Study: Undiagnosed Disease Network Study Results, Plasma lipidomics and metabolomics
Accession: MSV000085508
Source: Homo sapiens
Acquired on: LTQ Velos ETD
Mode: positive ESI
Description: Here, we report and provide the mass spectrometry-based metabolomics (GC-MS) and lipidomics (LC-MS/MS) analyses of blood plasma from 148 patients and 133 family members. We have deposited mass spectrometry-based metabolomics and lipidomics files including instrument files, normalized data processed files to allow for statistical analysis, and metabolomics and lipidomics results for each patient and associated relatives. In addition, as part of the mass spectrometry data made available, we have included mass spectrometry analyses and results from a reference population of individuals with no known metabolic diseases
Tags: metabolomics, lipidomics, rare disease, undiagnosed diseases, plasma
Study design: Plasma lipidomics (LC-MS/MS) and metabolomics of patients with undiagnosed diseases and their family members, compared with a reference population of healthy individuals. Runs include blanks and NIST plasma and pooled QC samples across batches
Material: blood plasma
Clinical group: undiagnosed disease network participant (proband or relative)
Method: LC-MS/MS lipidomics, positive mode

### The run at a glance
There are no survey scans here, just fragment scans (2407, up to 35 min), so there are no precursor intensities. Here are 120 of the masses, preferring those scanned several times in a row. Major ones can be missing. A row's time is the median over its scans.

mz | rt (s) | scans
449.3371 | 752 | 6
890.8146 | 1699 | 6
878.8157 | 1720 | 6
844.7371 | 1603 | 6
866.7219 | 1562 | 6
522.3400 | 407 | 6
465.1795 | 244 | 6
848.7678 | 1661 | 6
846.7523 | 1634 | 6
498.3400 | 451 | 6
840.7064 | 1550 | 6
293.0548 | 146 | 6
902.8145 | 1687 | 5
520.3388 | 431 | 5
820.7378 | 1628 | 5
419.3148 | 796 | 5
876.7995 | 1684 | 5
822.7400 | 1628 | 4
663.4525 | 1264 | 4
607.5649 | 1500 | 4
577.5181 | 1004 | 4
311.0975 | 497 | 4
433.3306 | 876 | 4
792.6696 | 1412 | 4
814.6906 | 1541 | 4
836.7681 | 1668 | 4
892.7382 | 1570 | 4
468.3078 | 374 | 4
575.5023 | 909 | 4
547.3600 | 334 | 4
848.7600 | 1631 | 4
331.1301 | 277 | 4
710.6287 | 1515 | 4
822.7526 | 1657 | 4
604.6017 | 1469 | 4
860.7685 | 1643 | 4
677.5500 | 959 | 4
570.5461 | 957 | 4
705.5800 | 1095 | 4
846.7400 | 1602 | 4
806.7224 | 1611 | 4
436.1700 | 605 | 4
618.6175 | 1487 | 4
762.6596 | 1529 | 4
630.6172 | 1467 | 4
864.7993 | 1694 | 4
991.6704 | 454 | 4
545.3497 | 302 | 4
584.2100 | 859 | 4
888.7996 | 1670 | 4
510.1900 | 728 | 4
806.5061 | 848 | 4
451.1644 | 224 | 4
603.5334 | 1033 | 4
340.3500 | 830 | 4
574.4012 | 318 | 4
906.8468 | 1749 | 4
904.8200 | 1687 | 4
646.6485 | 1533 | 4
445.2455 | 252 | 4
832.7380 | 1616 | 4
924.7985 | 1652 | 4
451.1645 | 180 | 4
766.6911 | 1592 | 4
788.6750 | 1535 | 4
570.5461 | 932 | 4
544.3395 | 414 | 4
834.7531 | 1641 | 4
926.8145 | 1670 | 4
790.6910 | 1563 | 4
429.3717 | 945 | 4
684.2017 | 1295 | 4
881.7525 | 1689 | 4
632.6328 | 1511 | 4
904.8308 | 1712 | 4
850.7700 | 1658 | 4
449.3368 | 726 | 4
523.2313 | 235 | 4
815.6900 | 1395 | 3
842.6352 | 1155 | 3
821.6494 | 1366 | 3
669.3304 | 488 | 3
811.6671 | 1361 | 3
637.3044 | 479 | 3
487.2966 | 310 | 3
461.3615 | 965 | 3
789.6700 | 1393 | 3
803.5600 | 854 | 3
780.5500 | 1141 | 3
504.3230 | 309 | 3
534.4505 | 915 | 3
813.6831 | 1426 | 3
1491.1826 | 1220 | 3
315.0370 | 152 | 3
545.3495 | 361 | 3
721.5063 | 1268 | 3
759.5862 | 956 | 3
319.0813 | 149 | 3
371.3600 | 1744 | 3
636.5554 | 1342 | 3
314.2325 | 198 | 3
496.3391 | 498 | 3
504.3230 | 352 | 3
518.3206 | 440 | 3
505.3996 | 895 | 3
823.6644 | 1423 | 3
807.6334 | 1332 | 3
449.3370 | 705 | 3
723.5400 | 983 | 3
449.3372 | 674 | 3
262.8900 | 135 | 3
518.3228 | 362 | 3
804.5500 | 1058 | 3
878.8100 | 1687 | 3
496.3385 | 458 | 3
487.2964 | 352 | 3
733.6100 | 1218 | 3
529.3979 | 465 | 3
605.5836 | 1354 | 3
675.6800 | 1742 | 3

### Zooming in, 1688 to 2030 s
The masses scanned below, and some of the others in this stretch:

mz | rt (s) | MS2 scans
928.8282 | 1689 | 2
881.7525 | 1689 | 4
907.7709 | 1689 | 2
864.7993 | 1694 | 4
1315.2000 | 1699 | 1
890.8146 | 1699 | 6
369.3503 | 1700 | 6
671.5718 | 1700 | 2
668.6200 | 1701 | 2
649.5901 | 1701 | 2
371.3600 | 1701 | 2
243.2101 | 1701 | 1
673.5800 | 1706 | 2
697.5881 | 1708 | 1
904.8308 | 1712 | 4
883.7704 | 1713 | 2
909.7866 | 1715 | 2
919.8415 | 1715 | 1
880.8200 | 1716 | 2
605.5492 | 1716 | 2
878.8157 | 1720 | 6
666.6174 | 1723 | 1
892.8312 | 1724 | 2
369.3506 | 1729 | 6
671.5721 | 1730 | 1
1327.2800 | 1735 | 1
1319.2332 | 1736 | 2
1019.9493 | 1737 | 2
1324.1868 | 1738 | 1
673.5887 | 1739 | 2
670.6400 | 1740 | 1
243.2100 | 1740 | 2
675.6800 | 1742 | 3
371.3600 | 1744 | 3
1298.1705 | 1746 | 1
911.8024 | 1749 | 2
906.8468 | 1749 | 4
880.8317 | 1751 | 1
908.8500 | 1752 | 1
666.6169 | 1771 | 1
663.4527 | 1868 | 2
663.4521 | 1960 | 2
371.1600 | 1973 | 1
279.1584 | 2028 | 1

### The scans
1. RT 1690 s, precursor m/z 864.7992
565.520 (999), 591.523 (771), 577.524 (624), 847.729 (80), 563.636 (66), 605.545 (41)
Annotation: Ion formula C54H106NO6+; adduct and structure open. Likely class: Glycerolipids.
Peaks: 565.520 = C36H69O4+; 591.523 = C37H69NO4+•

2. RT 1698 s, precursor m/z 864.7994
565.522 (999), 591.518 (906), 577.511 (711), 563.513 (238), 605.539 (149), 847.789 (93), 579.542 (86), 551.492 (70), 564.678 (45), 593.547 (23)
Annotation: Tentative composition C54H106NO6+. This scan alone may not settle the call.

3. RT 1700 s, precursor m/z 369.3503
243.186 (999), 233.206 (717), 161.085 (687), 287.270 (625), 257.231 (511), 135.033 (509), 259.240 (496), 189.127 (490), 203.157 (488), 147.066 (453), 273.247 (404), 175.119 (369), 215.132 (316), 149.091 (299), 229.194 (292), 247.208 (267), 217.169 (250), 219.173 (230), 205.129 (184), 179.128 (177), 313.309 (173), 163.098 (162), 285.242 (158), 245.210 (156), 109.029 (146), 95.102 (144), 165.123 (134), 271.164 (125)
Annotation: Ion formula C27H45+; adduct and structure open. This scan alone may not settle the call. Much of the strong signal is not assigned to this ion.

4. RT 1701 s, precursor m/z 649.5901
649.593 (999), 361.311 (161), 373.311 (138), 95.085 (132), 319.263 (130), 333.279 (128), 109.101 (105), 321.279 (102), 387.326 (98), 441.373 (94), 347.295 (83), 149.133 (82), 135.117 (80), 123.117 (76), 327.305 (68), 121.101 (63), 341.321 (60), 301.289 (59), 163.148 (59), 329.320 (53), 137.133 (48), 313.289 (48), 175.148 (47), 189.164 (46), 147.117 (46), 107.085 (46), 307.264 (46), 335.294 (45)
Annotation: Tentative composition C45H77O2+.
Peaks: 95.085 = C7H11+; 107.085 = C8H11+; 109.101 = C8H13+; 121.101 = C9H13+; 123.117 = C9H15+; 135.117 = C10H15+; 137.133 = C10H17+; 147.117 = C11H15+; 149.133 = C11H17+; 163.148 = C12H19+; 175.148 = C13H19+; 189.164 = C14H21+; 301.289 = C22H37+; 307.264 = C20H35O2+; 313.289 = C23H37+; 319.263 = C21H35O2+; 321.279 = C21H37O2+; 327.305 = C24H39+; 329.320 = C24H41+; 333.279 = C22H37O2+; 335.294 = C22H39O2+; 341.321 = C25H41+; 347.295 = C23H39O2+; 361.311 = C24H41O2+; 373.311 = C25H41O2+; 387.326 = C26H43O2+; 441.373 = C30H49O2+; 649.593 = precursor

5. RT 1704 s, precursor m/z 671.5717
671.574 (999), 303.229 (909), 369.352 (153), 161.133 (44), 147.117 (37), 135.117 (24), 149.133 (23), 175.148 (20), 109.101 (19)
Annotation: A weak lead: CE 18:2, C45H76O2, [M+Na]+.
Peaks: 147.117 = C11H15+; 161.133 = C12H17+; 303.229 = C18H32NaO2+; 369.352 = C27H45+; 671.574 = precursor

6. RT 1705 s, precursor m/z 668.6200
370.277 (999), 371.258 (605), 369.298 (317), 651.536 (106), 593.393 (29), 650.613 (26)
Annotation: Tentative composition C41H82NO5+. This scan alone may not settle the call. Much of the strong signal is not assigned to this ion.

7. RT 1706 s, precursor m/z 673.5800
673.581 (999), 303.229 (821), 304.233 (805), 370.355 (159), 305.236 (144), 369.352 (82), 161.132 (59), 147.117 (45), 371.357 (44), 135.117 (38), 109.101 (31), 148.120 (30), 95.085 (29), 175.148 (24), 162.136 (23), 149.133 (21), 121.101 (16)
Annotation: Tentative composition C45H76NaO2+. The selected precursor is its M+2 isotope peak.

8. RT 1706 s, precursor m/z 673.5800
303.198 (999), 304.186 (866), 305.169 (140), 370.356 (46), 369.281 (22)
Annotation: Tentative composition C45H76NaO2+. The selected precursor is its M+2 isotope peak.

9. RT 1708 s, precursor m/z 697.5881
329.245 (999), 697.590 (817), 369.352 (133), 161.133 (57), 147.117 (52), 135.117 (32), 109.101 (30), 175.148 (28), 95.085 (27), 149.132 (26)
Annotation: C47H78NaO2+; most likely C47H78O2 as [M+Na]+. No structure assigned. Likely class: Steroids and steroid derivatives.
Peaks: 147.117 = C11H15+; 161.133 = C12H17+; 329.245 = C20H34NaO2+; 369.352 = C27H45+; 697.590 = precursor

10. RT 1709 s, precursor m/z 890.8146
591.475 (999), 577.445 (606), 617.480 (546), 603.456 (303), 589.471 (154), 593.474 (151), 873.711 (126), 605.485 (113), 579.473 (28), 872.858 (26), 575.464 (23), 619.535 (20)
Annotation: Ion formula C56H108NO6+; adduct and structure open. This scan alone may not settle the call. Much of the strong signal is not assigned to this ion.

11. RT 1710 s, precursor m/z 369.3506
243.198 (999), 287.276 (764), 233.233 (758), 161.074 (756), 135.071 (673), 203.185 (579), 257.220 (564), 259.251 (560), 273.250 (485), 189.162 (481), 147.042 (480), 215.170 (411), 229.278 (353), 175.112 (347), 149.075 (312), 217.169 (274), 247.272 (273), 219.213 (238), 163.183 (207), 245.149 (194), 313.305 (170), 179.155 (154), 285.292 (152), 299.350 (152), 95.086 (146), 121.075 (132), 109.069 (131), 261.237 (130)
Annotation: Ion formula C27H45+; adduct and structure open. This scan alone may not settle the call. Much of the strong signal is not assigned to this ion.

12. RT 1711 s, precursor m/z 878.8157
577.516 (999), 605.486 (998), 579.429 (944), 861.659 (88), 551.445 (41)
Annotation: Tentative composition C55H108NO6+. This scan alone may not settle the call. Much of the strong signal is not assigned to this ion.

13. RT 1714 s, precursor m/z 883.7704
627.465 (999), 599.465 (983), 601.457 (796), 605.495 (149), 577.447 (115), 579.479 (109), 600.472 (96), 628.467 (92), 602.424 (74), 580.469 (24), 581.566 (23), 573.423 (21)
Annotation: Ion formula C55H104NaO6+; adduct and structure open. This scan alone may not settle the call.

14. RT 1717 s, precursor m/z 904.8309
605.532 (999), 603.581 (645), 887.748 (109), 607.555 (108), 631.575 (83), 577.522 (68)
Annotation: Tentative composition C57H110NO6+. This scan alone may not settle the call.

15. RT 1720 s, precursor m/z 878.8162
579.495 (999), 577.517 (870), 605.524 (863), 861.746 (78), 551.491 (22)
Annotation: Tentative composition C55H108NO6+.

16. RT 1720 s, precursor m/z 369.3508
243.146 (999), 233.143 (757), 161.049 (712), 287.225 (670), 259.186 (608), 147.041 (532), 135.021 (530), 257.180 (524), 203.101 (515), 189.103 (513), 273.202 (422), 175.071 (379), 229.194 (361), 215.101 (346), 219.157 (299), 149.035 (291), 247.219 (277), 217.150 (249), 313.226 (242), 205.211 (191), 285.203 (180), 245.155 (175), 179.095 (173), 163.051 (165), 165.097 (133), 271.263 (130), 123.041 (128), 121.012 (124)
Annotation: Ion formula C27H45+; adduct and structure open. This scan alone may not settle the call. Much of the strong signal is not assigned to this ion.

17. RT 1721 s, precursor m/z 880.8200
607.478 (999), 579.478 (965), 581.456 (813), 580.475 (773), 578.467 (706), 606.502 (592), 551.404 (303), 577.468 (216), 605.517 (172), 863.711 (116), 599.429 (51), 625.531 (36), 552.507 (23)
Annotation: Tentative composition C55H108NO6+. The selected precursor is its M+2 isotope peak.

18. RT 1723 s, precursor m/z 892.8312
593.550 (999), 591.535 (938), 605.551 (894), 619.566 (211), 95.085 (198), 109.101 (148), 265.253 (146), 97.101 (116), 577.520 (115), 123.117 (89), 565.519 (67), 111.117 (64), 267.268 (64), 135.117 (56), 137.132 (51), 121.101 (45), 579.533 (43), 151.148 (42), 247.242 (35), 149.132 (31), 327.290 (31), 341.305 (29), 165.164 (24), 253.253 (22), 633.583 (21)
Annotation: [M+NH4]+ of TG 53:1, C56H106O6 (rule-based lipid annotation).
Peaks: 95.085 = C7H11+; 97.101 = C7H13+; 109.101 = C8H13+; 111.117 = C8H15+; 121.101 = C9H13+; 123.117 = C9H15+; 135.117 = C10H15+; 137.132 = C10H17+; 151.148 = C11H19+; 265.253 = C18H33O+; 267.268 = C18H35O+; 565.519 = C36H69O4+; 577.520 = C37H69O4+; 579.533 = C37H71O4+; 591.535 = C38H71O4+; 593.550 = C38H73O4+; 605.551 = C39H73O4+; 619.566 = C40H75O4+

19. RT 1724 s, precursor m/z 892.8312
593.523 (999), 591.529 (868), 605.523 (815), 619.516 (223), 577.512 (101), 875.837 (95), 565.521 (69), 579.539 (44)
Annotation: Tentative composition C56H110NO6+. Much of the strong signal is not assigned to this ion.

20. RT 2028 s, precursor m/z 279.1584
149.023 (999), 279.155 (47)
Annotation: C16H23O4+; most likely C16H22O4 as [M+H]+. No structure assigned. Likely class: Benzene and substituted derivatives.
Peaks: 149.023 = C8H5O3+
Structure candidates for C16H22O4 [M+H]+, most likely first: Dibutyl phthalate, CCCCOC(=O)c1ccccc1C(=O)OCCCC (27%); Octyl hydrogen phthalate, CCCCCCCCOC(=O)c1ccccc1C(=O)O (7%); Diisobutyl phthalate, CC(C)COC(=O)c1ccccc1C(=O)OCC(C)C (7%); something else (59%)

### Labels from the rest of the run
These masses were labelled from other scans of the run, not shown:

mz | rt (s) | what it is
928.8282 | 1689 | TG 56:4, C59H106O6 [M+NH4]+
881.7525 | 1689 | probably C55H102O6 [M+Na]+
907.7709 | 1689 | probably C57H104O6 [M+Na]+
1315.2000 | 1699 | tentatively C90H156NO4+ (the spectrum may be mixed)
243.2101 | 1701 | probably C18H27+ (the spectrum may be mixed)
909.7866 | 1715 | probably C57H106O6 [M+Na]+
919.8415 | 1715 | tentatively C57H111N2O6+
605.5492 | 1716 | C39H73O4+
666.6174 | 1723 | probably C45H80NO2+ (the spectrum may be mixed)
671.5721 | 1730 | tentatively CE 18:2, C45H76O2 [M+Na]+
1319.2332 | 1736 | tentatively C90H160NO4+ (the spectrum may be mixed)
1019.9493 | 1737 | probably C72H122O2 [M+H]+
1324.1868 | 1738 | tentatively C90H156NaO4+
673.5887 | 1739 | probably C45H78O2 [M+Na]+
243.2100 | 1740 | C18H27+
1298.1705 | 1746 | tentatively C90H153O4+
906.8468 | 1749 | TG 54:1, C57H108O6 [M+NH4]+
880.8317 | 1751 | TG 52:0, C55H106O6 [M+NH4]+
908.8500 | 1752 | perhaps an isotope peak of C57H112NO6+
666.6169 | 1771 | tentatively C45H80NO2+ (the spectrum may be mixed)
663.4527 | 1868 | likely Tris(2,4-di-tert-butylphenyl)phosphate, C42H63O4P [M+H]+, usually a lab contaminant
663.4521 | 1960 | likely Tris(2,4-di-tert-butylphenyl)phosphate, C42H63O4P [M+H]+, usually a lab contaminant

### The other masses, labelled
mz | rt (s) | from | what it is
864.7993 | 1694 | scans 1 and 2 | C54H106NO6+
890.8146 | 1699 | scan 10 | probably C56H108NO6+ (the spectrum may be mixed)
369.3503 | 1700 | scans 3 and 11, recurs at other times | probably C27H45+ (the spectrum may be mixed) (perhaps background, or a peak's tail)
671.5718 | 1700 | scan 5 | tentatively CE 18:2, C45H76O2 [M+Na]+
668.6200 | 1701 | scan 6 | tentatively C41H82NO5+ (the spectrum may be mixed)
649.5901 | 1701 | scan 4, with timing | probably [M+H]+ of the molecule that gives 671.5718 (tentatively CE 18:2)
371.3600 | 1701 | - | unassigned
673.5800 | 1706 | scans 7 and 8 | perhaps an isotope peak of C45H76NaO2+
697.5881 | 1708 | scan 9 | probably C47H78O2 [M+Na]+
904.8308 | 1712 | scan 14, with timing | probably [M+NH4]+ of the molecule that gives 909.7866 (C57H106O6)
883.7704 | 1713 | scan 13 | probably C55H104NaO6+
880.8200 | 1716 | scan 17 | perhaps an isotope peak of C55H108NO6+
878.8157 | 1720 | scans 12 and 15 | tentatively C55H108NO6+ (the spectrum may be mixed)
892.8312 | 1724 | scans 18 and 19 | TG 53:1, C56H106O6 [M+NH4]+
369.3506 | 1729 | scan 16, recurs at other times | probably C27H45+ (the spectrum may be mixed) (perhaps background, or a peak's tail)
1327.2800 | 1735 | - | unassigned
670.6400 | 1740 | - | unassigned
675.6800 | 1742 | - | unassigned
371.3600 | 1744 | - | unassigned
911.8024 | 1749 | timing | probably [M+Na]+ of the molecule that gives 906.8468 (TG 54:1)
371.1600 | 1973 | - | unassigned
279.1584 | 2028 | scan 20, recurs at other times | probably C16H22O4 [M+H]+ (perhaps background, or a peak's tail)

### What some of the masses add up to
- At 1700 s, 2 masses probably come from one molecule, tentatively CE 18:2 (C45H76O2): 671.5718 [M+Na]+ and 649.5901 [M+H]+.
- At 1715 s, 2 masses probably come from one molecule, C57H106O6: 909.7866 [M+Na]+ and 904.8308 [M+NH4]+.
- At 1749 s, 2 masses probably come from one molecule, TG 54:1 (C57H108O6): 906.8468 [M+NH4]+ and 911.8024 [M+Na]+.